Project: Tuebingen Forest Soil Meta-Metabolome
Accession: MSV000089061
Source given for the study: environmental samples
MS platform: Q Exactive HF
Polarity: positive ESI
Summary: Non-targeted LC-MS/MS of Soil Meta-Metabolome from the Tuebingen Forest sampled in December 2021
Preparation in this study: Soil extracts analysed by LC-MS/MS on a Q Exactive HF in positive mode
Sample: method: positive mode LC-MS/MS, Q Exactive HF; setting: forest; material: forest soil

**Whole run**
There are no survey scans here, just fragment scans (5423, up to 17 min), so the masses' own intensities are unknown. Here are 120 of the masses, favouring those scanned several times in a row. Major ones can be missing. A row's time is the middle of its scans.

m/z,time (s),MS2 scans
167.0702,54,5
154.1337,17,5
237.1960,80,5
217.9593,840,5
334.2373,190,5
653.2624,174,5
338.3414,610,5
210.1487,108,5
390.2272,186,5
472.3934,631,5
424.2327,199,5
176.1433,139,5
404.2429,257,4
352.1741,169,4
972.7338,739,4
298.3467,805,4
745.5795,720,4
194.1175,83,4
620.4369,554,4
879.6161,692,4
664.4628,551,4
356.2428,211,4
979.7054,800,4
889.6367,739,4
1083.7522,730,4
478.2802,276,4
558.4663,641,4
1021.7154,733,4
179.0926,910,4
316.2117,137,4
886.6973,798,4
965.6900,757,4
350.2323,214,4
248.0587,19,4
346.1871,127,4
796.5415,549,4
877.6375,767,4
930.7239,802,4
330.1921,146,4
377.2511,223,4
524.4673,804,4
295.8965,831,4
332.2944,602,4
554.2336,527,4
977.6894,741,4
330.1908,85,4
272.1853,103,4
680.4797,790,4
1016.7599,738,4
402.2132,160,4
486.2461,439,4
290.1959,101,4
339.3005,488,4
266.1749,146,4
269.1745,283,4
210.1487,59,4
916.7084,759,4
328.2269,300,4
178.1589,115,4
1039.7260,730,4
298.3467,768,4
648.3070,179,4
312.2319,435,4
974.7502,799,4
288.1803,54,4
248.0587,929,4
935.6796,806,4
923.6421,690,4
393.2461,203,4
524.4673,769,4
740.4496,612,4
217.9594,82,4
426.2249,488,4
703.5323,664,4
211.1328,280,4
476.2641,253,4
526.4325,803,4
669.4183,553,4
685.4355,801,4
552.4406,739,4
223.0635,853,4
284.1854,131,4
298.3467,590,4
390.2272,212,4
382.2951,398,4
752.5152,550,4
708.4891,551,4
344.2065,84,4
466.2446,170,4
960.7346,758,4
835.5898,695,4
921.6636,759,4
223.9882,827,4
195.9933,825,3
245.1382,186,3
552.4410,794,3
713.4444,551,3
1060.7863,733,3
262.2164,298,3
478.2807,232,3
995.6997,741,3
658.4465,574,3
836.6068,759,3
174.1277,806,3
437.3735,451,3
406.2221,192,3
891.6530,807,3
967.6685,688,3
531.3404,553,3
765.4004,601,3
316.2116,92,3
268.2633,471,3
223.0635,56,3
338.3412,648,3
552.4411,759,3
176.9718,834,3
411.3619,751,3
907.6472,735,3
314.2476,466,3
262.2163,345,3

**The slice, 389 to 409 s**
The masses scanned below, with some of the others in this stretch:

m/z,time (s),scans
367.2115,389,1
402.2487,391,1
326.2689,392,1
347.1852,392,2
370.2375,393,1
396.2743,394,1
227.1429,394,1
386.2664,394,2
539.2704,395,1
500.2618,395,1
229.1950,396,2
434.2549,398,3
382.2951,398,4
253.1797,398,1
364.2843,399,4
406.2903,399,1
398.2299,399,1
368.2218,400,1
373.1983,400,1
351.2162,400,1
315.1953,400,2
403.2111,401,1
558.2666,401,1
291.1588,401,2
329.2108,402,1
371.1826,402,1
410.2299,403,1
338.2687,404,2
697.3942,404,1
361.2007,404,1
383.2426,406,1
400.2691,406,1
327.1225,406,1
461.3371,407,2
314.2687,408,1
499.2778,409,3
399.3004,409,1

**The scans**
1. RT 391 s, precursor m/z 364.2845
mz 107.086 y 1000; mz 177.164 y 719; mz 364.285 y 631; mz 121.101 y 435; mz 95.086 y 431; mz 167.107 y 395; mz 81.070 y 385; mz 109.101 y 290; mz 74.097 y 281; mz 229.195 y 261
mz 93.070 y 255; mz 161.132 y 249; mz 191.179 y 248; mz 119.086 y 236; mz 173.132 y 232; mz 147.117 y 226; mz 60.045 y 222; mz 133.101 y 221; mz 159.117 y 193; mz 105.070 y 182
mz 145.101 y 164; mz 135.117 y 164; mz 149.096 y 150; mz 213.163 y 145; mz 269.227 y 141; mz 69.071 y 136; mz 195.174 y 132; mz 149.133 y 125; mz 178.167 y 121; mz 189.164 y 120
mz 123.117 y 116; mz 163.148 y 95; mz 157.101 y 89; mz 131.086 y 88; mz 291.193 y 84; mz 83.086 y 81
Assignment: Composition C22H38NO3+; not identified further.
Peak formulas, by exact mass: 60.045 C2H6NO+; 69.071 C5H9+; 74.097 C4H12N+; 81.070 C6H9+; 83.086 C6H11+; 93.070 C7H9+; 95.086 C7H11+; 105.070 C8H9+; 107.086 C8H11+; 109.101 C8H13+; 119.086 C9H11+; 149.096 C10H13O+; 149.133 C11H17+; 161.132 C12H17+; 163.148 C12H19+; 167.107 C10H15O2+; 177.164 C13H21+; 189.164 C14H21+; 191.179 C14H23+; 195.174 C13H23O+; 229.195 C17H25+; 269.227 C20H29+; 364.285 C22H38NO3+ (precursor)

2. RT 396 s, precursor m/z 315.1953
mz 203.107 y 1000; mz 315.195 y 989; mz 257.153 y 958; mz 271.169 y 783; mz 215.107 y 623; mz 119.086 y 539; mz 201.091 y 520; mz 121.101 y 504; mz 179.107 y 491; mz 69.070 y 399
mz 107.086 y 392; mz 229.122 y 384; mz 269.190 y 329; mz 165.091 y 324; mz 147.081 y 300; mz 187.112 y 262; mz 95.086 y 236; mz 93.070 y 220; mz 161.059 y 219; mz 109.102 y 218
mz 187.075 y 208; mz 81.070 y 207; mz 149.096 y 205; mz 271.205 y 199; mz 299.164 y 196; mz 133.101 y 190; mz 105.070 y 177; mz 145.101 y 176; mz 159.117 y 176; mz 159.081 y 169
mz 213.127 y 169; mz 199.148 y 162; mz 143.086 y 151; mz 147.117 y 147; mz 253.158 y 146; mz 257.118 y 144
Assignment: Composition C20H27O3+; not identified further.
Peak formulas, by exact mass: 69.070 C5H9+; 81.070 C6H9+; 93.070 C7H9+; 95.086 C7H11+; 105.070 C8H9+; 107.086 C8H11+; 109.102 C8H13+; 119.086 C9H11+; 143.086 C11H11+; 147.081 C10H11O+; 149.096 C10H13O+; 159.081 C11H11O+; 161.059 C10H9O2+; 165.091 C10H13O2+; 179.107 C11H15O2+; 187.075 C12H11O2+; 187.112 C13H15O+; 199.148 C15H19+; 201.091 C13H13O2+; 203.107 C13H15O2+; 213.127 C15H17O+; 215.107 C14H15O2+; 229.122 C15H17O2+ (loss of C5H10O); 253.158 C18H21O+ (loss of C2H6O2); 257.118 C16H17O3+ (loss of C4H10); 257.153 C17H21O2+ (loss of C3H6O); 269.190 C19H25O+ (loss of CH2O2); 271.169 C18H23O2+ (loss of C2H4O); 299.164 C19H23O3+ (loss of CH4); 315.195 C20H27O3+ (precursor)

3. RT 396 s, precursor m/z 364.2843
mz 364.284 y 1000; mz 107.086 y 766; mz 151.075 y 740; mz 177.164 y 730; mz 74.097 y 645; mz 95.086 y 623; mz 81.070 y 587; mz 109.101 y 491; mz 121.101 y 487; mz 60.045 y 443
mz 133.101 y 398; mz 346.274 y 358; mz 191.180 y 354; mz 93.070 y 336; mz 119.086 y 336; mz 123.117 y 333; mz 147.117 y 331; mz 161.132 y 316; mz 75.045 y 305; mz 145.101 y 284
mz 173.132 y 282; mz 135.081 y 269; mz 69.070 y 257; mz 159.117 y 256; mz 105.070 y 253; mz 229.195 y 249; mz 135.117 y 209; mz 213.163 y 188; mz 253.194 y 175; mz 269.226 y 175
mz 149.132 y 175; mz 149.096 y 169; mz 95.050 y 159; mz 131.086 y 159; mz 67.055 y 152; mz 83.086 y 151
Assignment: Composition C22H38NO3+; not identified further.
Peak formulas, by exact mass: 60.045 C2H6NO+; 67.055 C5H7+; 69.070 C5H9+; 74.097 C4H12N+; 75.045 C3H7O2+; 81.070 C6H9+; 83.086 C6H11+; 93.070 C7H9+; 95.050 C6H7O+; 95.086 C7H11+; 105.070 C8H9+; 107.086 C8H11+; 109.101 C8H13+; 119.086 C9H11+; 135.081 C9H11O+; 149.096 C10H13O+; 149.132 C11H17+; 151.075 C9H11O2+; 161.132 C12H17+; 177.164 C13H21+; 191.180 C14H23+; 229.195 C17H25+; 269.226 C20H29+; 346.274 C22H36NO2+ (loss of H2O); 364.284 C22H38NO3+ (precursor)

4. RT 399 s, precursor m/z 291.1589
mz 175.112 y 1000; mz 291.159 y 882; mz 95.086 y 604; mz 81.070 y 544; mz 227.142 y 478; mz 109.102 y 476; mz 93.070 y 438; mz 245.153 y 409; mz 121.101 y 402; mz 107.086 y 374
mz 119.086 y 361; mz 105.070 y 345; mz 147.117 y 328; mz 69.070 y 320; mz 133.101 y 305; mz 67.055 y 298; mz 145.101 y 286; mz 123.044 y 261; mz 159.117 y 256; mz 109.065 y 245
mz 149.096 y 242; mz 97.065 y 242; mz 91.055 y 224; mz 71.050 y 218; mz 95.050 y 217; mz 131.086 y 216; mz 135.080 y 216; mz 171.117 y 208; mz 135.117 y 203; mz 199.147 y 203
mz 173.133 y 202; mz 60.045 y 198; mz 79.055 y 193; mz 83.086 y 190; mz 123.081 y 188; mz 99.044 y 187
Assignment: Composition C17H23O4+; not identified further.
Peak formulas, by exact mass: 67.055 C5H7+; 69.070 C5H9+; 71.050 C4H7O+; 79.055 C6H7+; 81.070 C6H9+; 83.086 C6H11+; 91.055 C7H7+; 93.070 C7H9+; 95.050 C6H7O+; 95.086 C7H11+; 97.065 C6H9O+; 99.044 C5H7O2+; 105.070 C8H9+; 107.086 C8H11+; 109.065 C7H9O+; 109.102 C8H13+; 119.086 C9H11+; 123.044 C7H7O2+; 123.081 C8H11O+; 135.080 C9H11O+; 149.096 C10H13O+; 175.112 C12H15O+; 227.142 C16H19O+ (loss of CH2O2 + H2O); 245.153 C16H21O2+ (loss of CH2O2); 291.159 C17H23O4+ (precursor)

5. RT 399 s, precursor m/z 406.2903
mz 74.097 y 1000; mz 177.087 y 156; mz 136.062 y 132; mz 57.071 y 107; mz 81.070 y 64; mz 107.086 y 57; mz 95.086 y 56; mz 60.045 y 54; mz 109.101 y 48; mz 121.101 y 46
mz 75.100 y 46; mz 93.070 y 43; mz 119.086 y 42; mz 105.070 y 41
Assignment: Small ions: 107.086 C8H11+, 95.086 C7H11+, 81.070 C6H9+, 74.097 C4H12N+.

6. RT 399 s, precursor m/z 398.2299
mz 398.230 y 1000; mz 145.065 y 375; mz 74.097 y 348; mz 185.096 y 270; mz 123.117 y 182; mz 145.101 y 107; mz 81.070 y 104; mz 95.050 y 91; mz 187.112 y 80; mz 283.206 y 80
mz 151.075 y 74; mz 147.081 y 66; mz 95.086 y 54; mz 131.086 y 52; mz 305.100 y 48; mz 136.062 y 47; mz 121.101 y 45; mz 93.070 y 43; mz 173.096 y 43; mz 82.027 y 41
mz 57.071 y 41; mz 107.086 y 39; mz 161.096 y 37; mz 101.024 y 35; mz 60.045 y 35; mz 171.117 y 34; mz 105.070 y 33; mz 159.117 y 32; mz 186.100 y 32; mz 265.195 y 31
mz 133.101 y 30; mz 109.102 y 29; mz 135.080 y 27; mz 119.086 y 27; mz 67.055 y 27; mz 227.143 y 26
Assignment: Best ion formula, uncertain: C22H33NNaO4+. This ion alone may not settle the call.
Peak formulas, by exact mass: 57.071 C4H9+; 60.045 C2H6NO+; 67.055 C5H7+; 74.097 C4H12N+; 81.070 C6H9+; 82.027 C2H5NNaO+; 93.070 C7H9+; 95.050 C6H7O+; 95.086 C7H11+; 101.024 C4H5O3+; 105.070 C8H9+; 107.086 C8H11+; 109.102 C8H13+; 119.086 C9H11+; 135.080 C9H11O+; 145.065 C10H9O+; 147.081 C10H11O+; 151.075 C9H11O2+; 161.096 C11H13O+; 173.096 C12H13O+; 185.096 C13H13O+; 187.112 C13H15O+; 227.143 C16H19O+; 265.195 C20H25+; 283.206 C20H27O+; 398.230 C22H33NNaO4+ (precursor)

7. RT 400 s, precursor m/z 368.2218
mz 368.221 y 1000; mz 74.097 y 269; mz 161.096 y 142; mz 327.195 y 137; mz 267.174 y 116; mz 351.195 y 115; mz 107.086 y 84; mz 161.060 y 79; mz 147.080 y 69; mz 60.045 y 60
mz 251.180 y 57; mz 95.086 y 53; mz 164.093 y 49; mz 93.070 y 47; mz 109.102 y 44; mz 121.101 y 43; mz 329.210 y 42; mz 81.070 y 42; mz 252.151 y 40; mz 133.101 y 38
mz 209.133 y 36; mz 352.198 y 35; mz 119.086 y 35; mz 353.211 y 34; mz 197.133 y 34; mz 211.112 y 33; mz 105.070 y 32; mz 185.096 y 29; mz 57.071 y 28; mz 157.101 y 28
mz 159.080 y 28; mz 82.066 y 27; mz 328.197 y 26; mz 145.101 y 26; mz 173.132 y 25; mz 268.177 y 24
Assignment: Best ion formula, uncertain: C23H30NO3+.
Peak formulas, by exact mass: 57.071 C4H9+; 60.045 C2H6NO+; 74.097 C4H12N+; 81.070 C6H9+; 82.066 C5H8N+; 93.070 C7H9+; 95.086 C7H11+; 105.070 C8H9+; 107.086 C8H11+; 109.102 C8H13+; 119.086 C9H11+; 147.080 C10H11O+; 159.080 C11H11O+; 161.060 C10H9O2+; 161.096 C11H13O+; 185.096 C13H13O+; 197.133 C15H17+; 209.133 C16H17+; 211.112 C15H15O+; 251.180 C19H23+; 252.151 C18H20O+•; 267.174 C19H23O+; 327.195 C21H27O3+ (loss of C2H3N); 351.195 C23H27O3+ (loss of NH3); 368.221 C23H30NO3+ (precursor)

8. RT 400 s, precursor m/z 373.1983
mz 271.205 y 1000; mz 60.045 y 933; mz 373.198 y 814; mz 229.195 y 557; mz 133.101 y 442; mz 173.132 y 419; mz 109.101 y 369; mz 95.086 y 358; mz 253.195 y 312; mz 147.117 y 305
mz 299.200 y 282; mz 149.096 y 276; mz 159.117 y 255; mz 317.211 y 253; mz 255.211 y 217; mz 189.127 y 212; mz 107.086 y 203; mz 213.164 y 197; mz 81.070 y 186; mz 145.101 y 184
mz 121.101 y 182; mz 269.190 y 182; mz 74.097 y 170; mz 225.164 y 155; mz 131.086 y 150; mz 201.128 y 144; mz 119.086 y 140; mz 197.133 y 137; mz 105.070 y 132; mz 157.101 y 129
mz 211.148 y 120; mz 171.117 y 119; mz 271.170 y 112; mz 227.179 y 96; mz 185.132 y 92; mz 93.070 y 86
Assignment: Likely formula C20H30O5 ([M+Na]+, ion C20H30NaO5+).
Peak formulas, by exact mass: 81.070 C6H9+; 93.070 C7H9+; 95.086 C7H11+; 105.070 C8H9+; 107.086 C8H11+; 109.101 C8H13+; 119.086 C9H11+; 149.096 C10H13O+; 185.132 C14H17+; 189.127 C13H17O+; 197.133 C15H17+; 201.128 C14H17O+; 211.148 C16H19+; 213.164 C16H21+; 225.164 C17H21+; 227.179 C17H23+; 229.195 C17H25+; 253.195 C19H25+; 255.211 C19H27+; 269.190 C19H25O+; 271.170 C18H23O2+; 271.205 C19H27O+; 299.200 C20H27O2+; 373.198 C20H30NaO5+ (precursor)

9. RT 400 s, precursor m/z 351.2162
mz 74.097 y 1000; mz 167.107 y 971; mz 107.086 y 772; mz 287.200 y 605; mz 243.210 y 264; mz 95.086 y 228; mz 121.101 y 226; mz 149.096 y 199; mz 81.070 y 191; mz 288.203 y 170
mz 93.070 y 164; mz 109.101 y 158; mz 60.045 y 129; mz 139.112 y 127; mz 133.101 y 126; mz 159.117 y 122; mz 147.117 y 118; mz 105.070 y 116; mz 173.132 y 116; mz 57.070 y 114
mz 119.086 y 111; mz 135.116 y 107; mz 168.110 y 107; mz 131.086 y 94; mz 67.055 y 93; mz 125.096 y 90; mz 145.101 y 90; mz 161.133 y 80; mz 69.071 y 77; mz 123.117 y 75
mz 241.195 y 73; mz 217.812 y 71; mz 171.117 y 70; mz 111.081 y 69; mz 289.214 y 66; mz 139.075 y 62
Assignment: Elutes with scan 8, and the two masses fit one molecule, C20H30O5, as [M+Na]+ there and [M+H]+ here. So this ion is probably C20H31O5+.
Peak formulas, by exact mass: 57.070 C4H9+; 67.055 C5H7+; 69.071 C5H9+; 81.070 C6H9+; 93.070 C7H9+; 95.086 C7H11+; 105.070 C8H9+; 107.086 C8H11+; 109.101 C8H13+; 111.081 C7H11O+; 119.086 C9H11+; 125.096 C8H13O+; 139.075 C8H11O2+; 139.112 C9H15O+; 149.096 C10H13O+; 161.133 C12H17+; 167.107 C10H15O2+; 241.195 C18H25+; 243.210 C18H27+; 287.200 C19H27O2+ (loss of CH2O2 + H2O)

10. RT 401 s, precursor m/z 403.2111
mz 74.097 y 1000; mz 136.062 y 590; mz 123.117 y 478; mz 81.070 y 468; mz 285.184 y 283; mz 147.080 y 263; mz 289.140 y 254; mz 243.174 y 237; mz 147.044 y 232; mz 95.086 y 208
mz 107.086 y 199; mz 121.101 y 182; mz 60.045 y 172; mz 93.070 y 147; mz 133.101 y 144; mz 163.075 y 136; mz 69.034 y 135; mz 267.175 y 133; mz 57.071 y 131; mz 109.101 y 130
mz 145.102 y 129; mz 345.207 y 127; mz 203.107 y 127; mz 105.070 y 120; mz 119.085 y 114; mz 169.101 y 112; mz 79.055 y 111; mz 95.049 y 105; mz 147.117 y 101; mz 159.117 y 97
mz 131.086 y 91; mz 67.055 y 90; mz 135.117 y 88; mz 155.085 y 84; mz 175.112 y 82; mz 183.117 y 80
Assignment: Best ion formula, uncertain: C23H31O6+.
Peak formulas, by exact mass: 57.071 C4H9+; 67.055 C5H7+; 69.034 C4H5O+; 79.055 C6H7+; 81.070 C6H9+; 93.070 C7H9+; 95.049 C6H7O+; 95.086 C7H11+; 105.070 C8H9+; 107.086 C8H11+; 109.101 C8H13+; 119.085 C9H11+; 147.044 C9H7O2+; 147.080 C10H11O+; 155.085 C12H11+; 163.075 C10H11O2+; 169.101 C13H13+; 175.112 C12H15O+; 183.117 C14H15+; 203.107 C13H15O2+; 243.174 C17H23O+; 267.175 C19H23O+; 285.184 C19H25O2+; 345.207 C21H29O4+ (loss of C2H2O2)

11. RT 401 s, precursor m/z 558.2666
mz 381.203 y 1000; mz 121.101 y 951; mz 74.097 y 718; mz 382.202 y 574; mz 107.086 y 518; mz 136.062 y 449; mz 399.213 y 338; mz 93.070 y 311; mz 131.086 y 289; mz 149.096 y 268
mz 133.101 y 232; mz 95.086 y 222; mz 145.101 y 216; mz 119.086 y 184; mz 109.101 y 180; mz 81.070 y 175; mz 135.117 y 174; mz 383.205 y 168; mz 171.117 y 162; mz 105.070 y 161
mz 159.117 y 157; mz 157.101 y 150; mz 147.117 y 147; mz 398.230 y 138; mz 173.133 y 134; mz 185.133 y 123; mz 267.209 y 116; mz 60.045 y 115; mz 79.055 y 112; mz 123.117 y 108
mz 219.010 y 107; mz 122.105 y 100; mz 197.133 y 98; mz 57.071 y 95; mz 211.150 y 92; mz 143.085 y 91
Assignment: Small ions: 149.096 C10H13O+, 119.086 C9H11+, 109.101 C8H13+, 107.086 C8H11+, 105.070 C8H9+, 95.086 C7H11+, 93.070 C7H9+, 81.070 C6H9+, 79.055 C6H7+, 74.097 C4H12N+.

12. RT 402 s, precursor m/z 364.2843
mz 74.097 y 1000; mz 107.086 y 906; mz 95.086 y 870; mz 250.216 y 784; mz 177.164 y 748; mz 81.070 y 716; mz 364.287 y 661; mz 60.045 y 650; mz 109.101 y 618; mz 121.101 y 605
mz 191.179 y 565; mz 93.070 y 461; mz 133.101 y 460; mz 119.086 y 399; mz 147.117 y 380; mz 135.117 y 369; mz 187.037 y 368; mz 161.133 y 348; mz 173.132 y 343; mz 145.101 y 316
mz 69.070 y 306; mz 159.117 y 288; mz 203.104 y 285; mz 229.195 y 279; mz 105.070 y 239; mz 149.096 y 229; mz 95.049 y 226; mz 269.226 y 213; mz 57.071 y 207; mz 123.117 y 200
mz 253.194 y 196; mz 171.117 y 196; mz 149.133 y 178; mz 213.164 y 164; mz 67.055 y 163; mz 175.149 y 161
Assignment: Composition C22H38NO3+; not identified further.
Peak formulas, by exact mass: 57.071 C4H9+; 60.045 C2H6NO+; 67.055 C5H7+; 69.070 C5H9+; 74.097 C4H12N+; 81.070 C6H9+; 93.070 C7H9+; 95.049 C6H7O+; 95.086 C7H11+; 105.070 C8H9+; 107.086 C8H11+; 109.101 C8H13+; 119.086 C9H11+; 149.096 C10H13O+; 149.133 C11H17+; 161.133 C12H17+; 175.149 C13H19+; 177.164 C13H21+; 191.179 C14H23+; 229.195 C17H25+; 250.216 C16H28NO+; 269.226 C20H29+; 364.287 C22H38NO3+ (precursor)

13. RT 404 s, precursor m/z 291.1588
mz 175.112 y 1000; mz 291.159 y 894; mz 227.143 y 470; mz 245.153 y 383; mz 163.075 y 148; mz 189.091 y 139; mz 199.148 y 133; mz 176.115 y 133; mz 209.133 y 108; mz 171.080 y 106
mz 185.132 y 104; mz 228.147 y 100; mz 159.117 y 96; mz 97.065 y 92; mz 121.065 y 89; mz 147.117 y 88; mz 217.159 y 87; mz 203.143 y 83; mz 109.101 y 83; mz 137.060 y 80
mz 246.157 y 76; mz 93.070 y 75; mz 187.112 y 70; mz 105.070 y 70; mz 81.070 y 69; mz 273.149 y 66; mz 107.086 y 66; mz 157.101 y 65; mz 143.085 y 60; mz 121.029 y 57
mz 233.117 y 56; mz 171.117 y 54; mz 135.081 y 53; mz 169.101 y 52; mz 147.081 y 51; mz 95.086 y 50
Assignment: Composition C17H23O4+; not identified further.
Peak formulas, by exact mass: 81.070 C6H9+; 93.070 C7H9+; 95.086 C7H11+; 97.065 C6H9O+; 105.070 C8H9+; 107.086 C8H11+; 109.101 C8H13+; 121.029 C7H5O2+; 121.065 C8H9O+; 135.081 C9H11O+; 137.060 C8H9O2+; 143.085 C11H11+; 147.081 C10H11O+; 163.075 C10H11O2+; 169.101 C13H13+; 171.080 C12H11O+; 175.112 C12H15O+; 185.132 C14H17+; 187.112 C13H15O+; 189.091 C12H13O2+; 199.148 C15H19+ (loss of C2H4O4); 203.143 C14H19O+ (loss of C3H4O3); 209.133 C16H17+; 217.159 C15H21O+ (loss of C2H2O3); 227.143 C16H19O+ (loss of CH2O2 + H2O); 233.117 C14H17O3+ (loss of C3H6O); 245.153 C16H21O2+ (loss of CH2O2); 273.149 C17H21O3+ (loss of H2O); 291.159 C17H23O4+ (precursor)

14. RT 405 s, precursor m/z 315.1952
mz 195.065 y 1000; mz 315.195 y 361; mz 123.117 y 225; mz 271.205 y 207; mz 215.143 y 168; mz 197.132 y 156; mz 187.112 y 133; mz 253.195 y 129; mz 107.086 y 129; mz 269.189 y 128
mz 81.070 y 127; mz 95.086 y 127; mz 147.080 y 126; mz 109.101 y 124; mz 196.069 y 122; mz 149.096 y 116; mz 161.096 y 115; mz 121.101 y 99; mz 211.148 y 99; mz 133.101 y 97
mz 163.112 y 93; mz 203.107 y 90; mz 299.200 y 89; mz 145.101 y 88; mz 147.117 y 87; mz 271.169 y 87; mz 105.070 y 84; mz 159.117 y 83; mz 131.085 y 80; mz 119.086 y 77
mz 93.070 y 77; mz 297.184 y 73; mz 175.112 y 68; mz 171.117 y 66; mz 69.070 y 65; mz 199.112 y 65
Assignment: Composition C20H27O3+; not identified further.
Peak formulas, by exact mass: 69.070 C5H9+; 81.070 C6H9+; 93.070 C7H9+; 95.086 C7H11+; 105.070 C8H9+; 107.086 C8H11+; 109.101 C8H13+; 119.086 C9H11+; 147.080 C10H11O+; 149.096 C10H13O+; 161.096 C11H13O+; 163.112 C11H15O+; 175.112 C12H15O+; 187.112 C13H15O+; 197.132 C15H17+; 199.112 C14H15O+; 203.107 C13H15O2+; 211.148 C16H19+; 215.143 C15H19O+; 253.195 C19H25+ (loss of CH2O3); 271.169 C18H23O2+ (loss of C2H4O); 271.205 C19H27O+ (loss of CO2); 297.184 C20H25O2+ (loss of H2O); 315.195 C20H27O3+ (precursor)

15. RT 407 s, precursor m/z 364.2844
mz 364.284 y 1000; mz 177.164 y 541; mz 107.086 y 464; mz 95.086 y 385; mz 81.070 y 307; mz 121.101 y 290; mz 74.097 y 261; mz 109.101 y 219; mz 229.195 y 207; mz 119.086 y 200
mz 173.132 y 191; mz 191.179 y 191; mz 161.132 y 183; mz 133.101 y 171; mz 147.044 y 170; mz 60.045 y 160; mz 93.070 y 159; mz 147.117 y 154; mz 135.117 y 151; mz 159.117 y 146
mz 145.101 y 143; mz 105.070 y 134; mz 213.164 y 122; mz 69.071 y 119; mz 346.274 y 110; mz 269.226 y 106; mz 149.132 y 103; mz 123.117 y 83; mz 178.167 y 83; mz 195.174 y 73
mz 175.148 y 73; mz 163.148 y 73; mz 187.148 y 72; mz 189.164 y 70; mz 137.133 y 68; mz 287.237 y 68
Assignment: Composition C22H38NO3+; not identified further.
Peak formulas, by exact mass: 60.045 C2H6NO+; 69.071 C5H9+; 74.097 C4H12N+; 81.070 C6H9+; 93.070 C7H9+; 95.086 C7H11+; 105.070 C8H9+; 107.086 C8H11+; 109.101 C8H13+; 119.086 C9H11+; 137.133 C10H17+; 147.044 C9H7O2+; 149.132 C11H17+; 161.132 C12H17+; 163.148 C12H19+; 175.148 C13H19+; 177.164 C13H21+; 187.148 C14H19+; 189.164 C14H21+; 191.179 C14H23+; 195.174 C13H23O+; 229.195 C17H25+; 269.226 C20H29+; 287.237 C20H31O+ (loss of C2H7NO2); 346.274 C22H36NO2+ (loss of H2O); 364.284 C22H38NO3+ (precursor)

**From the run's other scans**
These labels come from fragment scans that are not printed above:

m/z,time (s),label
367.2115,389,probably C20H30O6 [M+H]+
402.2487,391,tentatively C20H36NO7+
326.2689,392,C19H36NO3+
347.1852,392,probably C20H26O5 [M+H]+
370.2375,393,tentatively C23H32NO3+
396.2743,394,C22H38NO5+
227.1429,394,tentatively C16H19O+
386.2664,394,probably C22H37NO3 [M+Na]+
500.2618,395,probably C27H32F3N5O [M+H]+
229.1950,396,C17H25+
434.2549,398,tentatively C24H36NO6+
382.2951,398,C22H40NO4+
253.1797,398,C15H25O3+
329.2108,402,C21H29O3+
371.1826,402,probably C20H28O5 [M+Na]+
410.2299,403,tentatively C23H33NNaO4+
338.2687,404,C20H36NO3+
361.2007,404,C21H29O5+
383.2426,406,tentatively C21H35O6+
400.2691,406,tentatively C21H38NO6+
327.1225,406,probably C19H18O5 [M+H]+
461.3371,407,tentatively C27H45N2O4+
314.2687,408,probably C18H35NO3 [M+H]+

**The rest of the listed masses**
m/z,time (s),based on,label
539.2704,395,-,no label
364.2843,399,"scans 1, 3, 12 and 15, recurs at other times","C22H38NO3+ (perhaps background, or a peak's tail)"
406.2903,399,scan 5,no label
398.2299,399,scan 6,tentatively C22H33NNaO4+
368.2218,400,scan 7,tentatively C23H30NO3+
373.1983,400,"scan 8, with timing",probably [M+Na]+ of the molecule that gives 351.2162 (C20H30O5)
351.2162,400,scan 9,probably C20H30O5 [M+H]+
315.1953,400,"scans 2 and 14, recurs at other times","C20H27O3+ (perhaps background, or a peak's tail)"
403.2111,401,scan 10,tentatively C23H31O6+
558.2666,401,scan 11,no label
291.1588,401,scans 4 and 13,C17H23O4+
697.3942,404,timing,probably [2M+H]+ of the molecule that gives 371.1826 (C20H28O5)
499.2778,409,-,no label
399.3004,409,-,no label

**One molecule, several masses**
- At 400 s, 2 masses probably come from one molecule, C20H30O5: 351.2162 [M+H]+ and 373.1983 [M+Na]+.
- At 402 s, 2 masses probably come from one molecule, C20H28O5: 371.1826 [M+Na]+ and 697.3942 [2M+H]+.